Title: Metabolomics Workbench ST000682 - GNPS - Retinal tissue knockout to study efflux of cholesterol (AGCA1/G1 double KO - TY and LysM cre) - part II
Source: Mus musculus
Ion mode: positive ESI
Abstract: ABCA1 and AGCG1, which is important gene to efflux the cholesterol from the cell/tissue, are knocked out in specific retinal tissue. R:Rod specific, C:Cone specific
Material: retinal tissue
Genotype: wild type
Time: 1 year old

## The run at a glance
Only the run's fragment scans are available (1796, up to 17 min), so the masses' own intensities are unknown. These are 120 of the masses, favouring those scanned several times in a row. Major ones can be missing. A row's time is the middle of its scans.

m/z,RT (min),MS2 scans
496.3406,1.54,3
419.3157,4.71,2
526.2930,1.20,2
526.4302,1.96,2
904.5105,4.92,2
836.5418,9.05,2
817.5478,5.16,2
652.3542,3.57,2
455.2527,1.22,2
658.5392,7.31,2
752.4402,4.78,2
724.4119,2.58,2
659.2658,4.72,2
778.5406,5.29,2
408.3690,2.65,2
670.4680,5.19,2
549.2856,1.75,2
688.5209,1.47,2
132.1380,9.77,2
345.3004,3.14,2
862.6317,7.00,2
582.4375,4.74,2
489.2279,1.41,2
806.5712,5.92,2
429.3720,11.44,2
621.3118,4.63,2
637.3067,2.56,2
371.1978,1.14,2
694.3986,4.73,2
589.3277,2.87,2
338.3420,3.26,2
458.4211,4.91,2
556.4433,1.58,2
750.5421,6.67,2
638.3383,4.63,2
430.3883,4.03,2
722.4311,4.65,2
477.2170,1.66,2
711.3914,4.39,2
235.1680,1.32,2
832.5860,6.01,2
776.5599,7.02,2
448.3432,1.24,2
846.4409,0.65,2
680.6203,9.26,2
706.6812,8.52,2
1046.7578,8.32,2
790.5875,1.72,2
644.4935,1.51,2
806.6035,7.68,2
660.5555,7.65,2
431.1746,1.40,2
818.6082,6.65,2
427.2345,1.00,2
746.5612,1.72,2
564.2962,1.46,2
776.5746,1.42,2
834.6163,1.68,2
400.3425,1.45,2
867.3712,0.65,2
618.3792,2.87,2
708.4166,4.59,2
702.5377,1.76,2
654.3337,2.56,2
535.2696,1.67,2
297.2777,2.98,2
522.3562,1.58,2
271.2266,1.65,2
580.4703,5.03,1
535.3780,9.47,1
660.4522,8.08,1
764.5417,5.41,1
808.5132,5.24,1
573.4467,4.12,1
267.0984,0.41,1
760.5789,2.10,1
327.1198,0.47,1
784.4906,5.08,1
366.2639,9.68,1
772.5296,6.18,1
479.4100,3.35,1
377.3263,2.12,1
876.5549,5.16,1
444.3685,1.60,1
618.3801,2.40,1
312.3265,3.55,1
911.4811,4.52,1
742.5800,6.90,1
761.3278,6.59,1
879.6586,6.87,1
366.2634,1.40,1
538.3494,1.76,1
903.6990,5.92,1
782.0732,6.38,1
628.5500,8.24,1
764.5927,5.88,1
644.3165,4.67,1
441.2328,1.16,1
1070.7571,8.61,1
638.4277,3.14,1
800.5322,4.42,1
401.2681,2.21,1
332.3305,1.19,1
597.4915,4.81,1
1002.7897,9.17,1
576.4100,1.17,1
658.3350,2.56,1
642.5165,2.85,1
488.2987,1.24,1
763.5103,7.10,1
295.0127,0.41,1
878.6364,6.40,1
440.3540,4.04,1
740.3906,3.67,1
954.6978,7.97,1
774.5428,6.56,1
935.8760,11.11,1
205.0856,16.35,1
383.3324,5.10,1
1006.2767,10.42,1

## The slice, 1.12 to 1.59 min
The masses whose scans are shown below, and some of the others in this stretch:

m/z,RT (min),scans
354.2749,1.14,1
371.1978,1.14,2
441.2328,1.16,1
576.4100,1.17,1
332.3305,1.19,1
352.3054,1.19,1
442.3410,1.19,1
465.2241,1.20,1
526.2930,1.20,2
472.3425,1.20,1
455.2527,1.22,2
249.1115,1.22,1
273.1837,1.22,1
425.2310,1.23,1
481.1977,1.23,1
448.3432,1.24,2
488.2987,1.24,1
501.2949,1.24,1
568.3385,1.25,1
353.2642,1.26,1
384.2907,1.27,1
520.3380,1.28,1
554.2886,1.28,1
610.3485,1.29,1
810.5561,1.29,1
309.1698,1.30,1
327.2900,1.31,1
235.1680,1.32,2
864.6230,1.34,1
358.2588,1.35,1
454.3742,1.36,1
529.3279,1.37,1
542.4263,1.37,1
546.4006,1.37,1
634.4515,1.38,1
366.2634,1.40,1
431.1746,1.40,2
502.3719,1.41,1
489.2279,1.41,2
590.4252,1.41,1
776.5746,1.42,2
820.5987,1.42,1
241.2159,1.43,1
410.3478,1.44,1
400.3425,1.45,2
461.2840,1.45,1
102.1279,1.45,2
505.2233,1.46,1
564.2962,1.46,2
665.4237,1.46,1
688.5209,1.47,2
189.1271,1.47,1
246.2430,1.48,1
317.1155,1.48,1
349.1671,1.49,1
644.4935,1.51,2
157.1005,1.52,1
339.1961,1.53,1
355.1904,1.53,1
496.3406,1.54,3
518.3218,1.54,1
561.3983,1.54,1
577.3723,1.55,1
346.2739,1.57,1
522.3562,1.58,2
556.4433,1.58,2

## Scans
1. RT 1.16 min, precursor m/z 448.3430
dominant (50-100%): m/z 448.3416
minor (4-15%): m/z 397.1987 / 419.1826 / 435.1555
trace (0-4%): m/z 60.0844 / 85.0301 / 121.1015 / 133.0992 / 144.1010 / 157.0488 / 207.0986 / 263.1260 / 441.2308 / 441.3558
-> Ion formula probably C27H46NO4+.

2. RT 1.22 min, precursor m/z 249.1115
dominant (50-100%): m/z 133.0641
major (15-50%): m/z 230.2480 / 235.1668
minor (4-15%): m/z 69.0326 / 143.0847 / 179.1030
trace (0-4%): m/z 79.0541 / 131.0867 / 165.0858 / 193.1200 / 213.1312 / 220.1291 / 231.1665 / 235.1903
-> Composition C14H17O4+; not identified further. This scan alone may not settle the call. (p = 0.91).
Annotated peaks:
- 69.0326: C4H5O+ (C10H12O3 lost)
- 133.0641: C9H9O+ (C5H8O3 lost)
- 143.0847: C11H11+ (C3H6O4 lost)

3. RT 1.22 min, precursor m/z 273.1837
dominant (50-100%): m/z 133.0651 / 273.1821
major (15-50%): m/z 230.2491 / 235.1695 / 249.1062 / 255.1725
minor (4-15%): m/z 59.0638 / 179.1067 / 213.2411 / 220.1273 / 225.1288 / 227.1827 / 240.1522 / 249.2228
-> Losses from the precursor: H2O to 255.1725.

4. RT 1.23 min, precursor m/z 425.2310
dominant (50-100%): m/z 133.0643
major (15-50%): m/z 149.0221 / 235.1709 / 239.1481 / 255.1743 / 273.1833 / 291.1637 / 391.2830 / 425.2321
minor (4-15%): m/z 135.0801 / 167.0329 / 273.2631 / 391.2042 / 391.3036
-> No confident match or formula.

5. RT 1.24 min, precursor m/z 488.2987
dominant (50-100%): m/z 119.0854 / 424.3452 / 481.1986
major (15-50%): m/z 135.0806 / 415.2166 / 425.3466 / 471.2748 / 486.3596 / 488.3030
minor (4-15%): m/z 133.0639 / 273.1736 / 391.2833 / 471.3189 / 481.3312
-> Fragments with one fitting formula: 135.0806 C9H11O+, 119.0854 C9H11+.

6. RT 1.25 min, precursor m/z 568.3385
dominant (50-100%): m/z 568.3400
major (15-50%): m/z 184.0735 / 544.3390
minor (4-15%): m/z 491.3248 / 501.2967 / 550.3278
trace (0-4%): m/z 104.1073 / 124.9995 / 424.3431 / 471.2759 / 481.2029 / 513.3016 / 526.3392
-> Fragments are those of a lysophosphatidylcholine. Mass fits LPC 22:6, C30H50NO7P, as [M+H]+.
Annotated peaks:
- 104.1073: C5H14NO+
- 184.0735: C5H15NO4P+
- 501.2967: C26H46O7P+ (C4H5N lost)
- 550.3278: C30H49NO6P+ (H2O lost)
- 568.3400: C30H51NO7P+ precursor

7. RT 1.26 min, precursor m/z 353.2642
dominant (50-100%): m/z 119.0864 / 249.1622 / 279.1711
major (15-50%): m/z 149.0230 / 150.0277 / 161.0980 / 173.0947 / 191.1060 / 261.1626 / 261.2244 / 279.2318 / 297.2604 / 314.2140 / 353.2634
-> Fragments with one fitting formula: 119.0864 C9H11+.

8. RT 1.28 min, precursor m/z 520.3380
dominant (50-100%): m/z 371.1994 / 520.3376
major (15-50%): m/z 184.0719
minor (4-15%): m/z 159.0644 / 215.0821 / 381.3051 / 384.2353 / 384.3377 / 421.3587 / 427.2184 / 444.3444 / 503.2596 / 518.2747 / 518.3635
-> Level 3: LPC 18:2 | C26H50NO7P | [M+H]+.
Annotated peaks:
- 159.0644: C7H11O4+
- 520.3376: C26H51NO7P+ precursor

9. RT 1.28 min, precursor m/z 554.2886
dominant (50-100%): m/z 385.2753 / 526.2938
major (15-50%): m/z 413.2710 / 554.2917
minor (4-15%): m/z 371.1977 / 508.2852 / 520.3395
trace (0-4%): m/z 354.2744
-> Losses from the precursor: CO to 526.2938, C2H8NO4P to 413.2710.

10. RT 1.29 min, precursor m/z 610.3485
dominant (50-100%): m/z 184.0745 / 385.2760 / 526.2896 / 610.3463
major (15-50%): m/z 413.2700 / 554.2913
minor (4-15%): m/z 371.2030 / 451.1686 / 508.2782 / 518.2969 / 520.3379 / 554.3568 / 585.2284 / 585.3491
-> Level 3: PC 24:6 | C32H52NO8P | [M+H]+.
Annotated peaks:
- 184.0745: C5H15NO4P+
- 385.2760: C25H37O3+
- 413.2700: C26H37O4+ (C6H16NO4P lost)
- 610.3463: C32H53NO8P+ precursor

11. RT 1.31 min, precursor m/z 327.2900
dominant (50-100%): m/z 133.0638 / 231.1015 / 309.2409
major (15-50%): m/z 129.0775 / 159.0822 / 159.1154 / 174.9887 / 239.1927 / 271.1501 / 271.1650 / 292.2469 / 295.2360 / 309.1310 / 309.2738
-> Ion formula probably C20H39O3+. This spectrum alone may not be enough to confirm it. Some main peaks are unassigned, so the spectrum may be mixed.

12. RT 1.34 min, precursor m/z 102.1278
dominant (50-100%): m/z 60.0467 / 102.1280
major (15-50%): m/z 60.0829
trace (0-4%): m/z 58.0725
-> Ion formula probably C6H16N+. Some main peaks are unassigned, so the spectrum may be mixed.

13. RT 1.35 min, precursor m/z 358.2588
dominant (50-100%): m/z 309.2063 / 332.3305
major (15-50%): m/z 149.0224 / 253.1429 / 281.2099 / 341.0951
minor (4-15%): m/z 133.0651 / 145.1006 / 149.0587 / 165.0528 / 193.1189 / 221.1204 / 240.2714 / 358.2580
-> Ion formula probably C19H36NO5+. This scan alone may not settle the call.

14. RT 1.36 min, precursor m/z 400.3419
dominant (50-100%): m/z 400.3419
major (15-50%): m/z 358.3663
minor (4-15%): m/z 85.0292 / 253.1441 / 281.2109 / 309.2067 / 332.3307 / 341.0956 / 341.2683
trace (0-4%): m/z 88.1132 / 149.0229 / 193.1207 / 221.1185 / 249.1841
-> Composition C23H46NO4+; not identified further.

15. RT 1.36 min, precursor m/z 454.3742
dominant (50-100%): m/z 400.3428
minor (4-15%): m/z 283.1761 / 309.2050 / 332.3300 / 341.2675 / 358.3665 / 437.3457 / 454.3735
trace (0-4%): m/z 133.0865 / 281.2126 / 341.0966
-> Ion formula probably C23H52NO7+. (p = 0.78).
Annotated peaks:
- 283.1761: C12H27O7+ (C11H25N lost)
- 341.2675: C20H37O4+
- 358.3665: C22H48NO2+ (CH4O5 lost)
- 400.3428: C23H46NO4+ (3 H2O lost)
- 437.3457: C23H49O7+ (NH3 lost)
- 454.3735: C23H52NO7+ precursor

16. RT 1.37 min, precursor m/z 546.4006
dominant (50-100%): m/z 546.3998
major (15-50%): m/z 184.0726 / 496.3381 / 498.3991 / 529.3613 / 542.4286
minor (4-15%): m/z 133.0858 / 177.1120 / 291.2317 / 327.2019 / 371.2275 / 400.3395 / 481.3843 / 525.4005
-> Losses from the precursor: CH4S to 498.3991.

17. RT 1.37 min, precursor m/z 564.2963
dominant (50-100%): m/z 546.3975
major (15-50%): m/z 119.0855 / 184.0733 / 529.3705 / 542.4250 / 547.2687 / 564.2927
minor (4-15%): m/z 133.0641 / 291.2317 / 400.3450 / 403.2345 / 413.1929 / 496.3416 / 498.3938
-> Losses from the precursor: NH3 to 547.2687. Fragments with one fitting formula: 119.0855 C9H11+.

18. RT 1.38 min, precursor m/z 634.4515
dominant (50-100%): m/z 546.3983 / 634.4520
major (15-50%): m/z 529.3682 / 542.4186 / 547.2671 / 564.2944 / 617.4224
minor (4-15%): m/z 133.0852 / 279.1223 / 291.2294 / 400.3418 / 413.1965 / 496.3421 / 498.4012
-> Ion formula probably C32H61N5NaO6+. (p = 0.66).
Annotated peaks:
- 542.4186: C29H56N3O6+ (C3H5N2Na lost)
- 546.3983: C28H53N5NaO4+ (C4H8O2 lost)
- 617.4224: C32H58N4NaO6+ (NH3 lost)
- 634.4520: C32H61N5NaO6+ precursor

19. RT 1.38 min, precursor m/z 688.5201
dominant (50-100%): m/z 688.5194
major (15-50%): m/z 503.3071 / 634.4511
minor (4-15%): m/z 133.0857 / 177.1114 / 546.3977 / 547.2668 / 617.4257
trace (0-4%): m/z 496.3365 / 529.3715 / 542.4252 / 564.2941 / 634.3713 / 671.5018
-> Ion formula probably C34H74NO12+. This scan alone may not settle the call.

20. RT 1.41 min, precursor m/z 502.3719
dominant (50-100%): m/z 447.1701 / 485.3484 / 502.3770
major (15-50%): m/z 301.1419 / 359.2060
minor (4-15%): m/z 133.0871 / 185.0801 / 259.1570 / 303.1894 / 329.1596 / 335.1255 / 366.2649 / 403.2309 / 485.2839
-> No annotation.

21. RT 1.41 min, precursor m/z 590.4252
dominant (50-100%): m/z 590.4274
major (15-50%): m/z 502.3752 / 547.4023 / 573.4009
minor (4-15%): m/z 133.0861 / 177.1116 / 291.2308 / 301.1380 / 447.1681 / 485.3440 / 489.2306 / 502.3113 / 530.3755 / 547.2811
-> Ion formula probably C31H60NO9+.

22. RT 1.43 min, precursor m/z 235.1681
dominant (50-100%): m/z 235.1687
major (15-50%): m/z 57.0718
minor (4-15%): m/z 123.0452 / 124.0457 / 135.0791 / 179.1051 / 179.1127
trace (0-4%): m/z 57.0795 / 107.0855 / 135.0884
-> Ion formula probably C15H23O2+. This scan alone may not settle the call.

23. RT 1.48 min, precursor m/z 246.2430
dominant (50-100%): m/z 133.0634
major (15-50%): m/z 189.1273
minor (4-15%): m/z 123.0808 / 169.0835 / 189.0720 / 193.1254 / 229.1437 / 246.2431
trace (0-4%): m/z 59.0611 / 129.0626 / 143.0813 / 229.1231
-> Ion formula probably C14H32NO2+.

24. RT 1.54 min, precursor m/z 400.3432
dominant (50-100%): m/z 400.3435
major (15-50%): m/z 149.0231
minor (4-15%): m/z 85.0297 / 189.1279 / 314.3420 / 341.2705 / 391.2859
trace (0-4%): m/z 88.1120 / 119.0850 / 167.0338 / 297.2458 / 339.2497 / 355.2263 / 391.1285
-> Ion formula probably C23H46NO4+.

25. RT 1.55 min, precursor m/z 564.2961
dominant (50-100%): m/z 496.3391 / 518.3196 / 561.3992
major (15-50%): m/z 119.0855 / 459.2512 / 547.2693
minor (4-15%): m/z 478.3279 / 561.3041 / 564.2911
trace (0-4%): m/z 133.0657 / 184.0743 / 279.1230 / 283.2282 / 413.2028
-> Losses from the precursor: NH3 to 547.2693. Fragments with one fitting formula: 119.0855 C9H11+.

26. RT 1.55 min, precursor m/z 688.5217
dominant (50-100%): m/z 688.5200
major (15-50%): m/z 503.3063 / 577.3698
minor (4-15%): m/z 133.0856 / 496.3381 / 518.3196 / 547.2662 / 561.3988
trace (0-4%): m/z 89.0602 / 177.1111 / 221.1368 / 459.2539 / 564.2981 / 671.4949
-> Ion formula probably C34H74NO12+.

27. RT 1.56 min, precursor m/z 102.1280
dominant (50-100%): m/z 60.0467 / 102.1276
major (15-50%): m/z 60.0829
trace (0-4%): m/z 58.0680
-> Ion formula probably C6H16N+. Some main peaks are unassigned, so the spectrum may be mixed.

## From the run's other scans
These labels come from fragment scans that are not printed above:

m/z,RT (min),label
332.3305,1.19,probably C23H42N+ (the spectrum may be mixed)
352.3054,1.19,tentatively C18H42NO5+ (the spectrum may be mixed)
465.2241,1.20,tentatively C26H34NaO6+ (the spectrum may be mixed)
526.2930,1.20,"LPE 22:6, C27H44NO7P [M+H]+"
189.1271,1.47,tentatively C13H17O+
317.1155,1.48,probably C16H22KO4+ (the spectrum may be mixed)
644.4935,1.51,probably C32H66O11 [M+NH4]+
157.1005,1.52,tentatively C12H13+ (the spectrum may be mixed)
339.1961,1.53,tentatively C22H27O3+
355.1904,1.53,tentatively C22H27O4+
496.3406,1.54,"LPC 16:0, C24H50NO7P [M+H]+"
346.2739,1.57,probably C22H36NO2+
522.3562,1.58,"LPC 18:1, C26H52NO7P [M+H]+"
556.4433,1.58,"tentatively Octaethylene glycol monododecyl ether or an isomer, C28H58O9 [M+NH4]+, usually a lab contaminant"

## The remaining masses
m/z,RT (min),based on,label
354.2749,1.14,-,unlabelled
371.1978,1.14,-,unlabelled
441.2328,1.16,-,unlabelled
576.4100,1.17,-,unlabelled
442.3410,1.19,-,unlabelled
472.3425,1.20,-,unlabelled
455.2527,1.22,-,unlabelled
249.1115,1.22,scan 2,probably C14H17O4+
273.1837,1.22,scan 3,unlabelled
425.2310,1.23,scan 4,unlabelled
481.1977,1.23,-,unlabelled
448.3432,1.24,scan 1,tentatively C27H46NO4+
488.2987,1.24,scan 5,unlabelled
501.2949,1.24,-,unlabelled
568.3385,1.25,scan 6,"LPC 22:6, C30H50NO7P [M+H]+"
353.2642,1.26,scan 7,unlabelled
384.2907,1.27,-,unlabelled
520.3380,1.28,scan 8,"LPC 18:2, C26H50NO7P [M+H]+"
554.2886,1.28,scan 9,unlabelled
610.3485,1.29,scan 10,"PC 24:6, C32H52NO8P [M+H]+"
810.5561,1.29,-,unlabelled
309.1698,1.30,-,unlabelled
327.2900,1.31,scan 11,tentatively C20H39O3+ (the spectrum may be mixed)
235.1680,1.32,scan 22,tentatively C15H23O2+
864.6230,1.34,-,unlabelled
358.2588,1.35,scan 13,tentatively C19H36NO5+
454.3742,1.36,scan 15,tentatively C23H52NO7+
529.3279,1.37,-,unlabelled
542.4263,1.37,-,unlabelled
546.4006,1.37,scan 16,unlabelled
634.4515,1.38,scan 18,tentatively C32H61N5NaO6+
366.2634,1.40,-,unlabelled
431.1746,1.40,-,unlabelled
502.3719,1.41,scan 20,unlabelled
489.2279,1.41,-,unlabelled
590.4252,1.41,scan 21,tentatively C31H60NO9+
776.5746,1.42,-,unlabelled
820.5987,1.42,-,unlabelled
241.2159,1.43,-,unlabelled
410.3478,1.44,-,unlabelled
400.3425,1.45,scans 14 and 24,probably C23H46NO4+
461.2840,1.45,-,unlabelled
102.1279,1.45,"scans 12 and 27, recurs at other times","tentatively C6H16N+ (the spectrum may be mixed) (perhaps background, or a peak's tail)"
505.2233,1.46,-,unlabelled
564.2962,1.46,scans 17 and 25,unlabelled
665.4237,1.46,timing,probably [M+K]+ of the molecule that gives 644.4935 (C32H66O11)
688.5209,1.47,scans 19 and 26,tentatively C34H74NO12+
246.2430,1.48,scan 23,tentatively C14H32NO2+
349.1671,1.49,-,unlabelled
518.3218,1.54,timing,probably [M+Na]+ of the molecule that gives 496.3406 (LPC 16:0)
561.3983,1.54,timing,"probably [M+Na]+ of the molecule that gives 556.4433 (tentatively Octaethylene glycol monododecyl ether or an isomer), usually a lab contaminant"
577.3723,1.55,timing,"probably [M+K]+ of the molecule that gives 556.4433 (tentatively Octaethylene glycol monododecyl ether or an isomer), usually a lab contaminant"

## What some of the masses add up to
- At 1.51 min, 2 masses probably come from one molecule, C32H66O11: 644.4935 [M+NH4]+ and 665.4237 [M+K]+.
- At 1.54 min, 2 masses probably come from one molecule, LPC 16:0 (C24H50NO7P): 496.3406 [M+H]+ and 518.3218 [M+Na]+.
- At 1.58 min, 3 masses probably come from one molecule, tentatively Octaethylene glycol monododecyl ether or an isomer (C28H58O9), usually a lab contaminant: 556.4433 [M+NH4]+, 561.3983 [M+Na]+ and 577.3723 [M+K]+.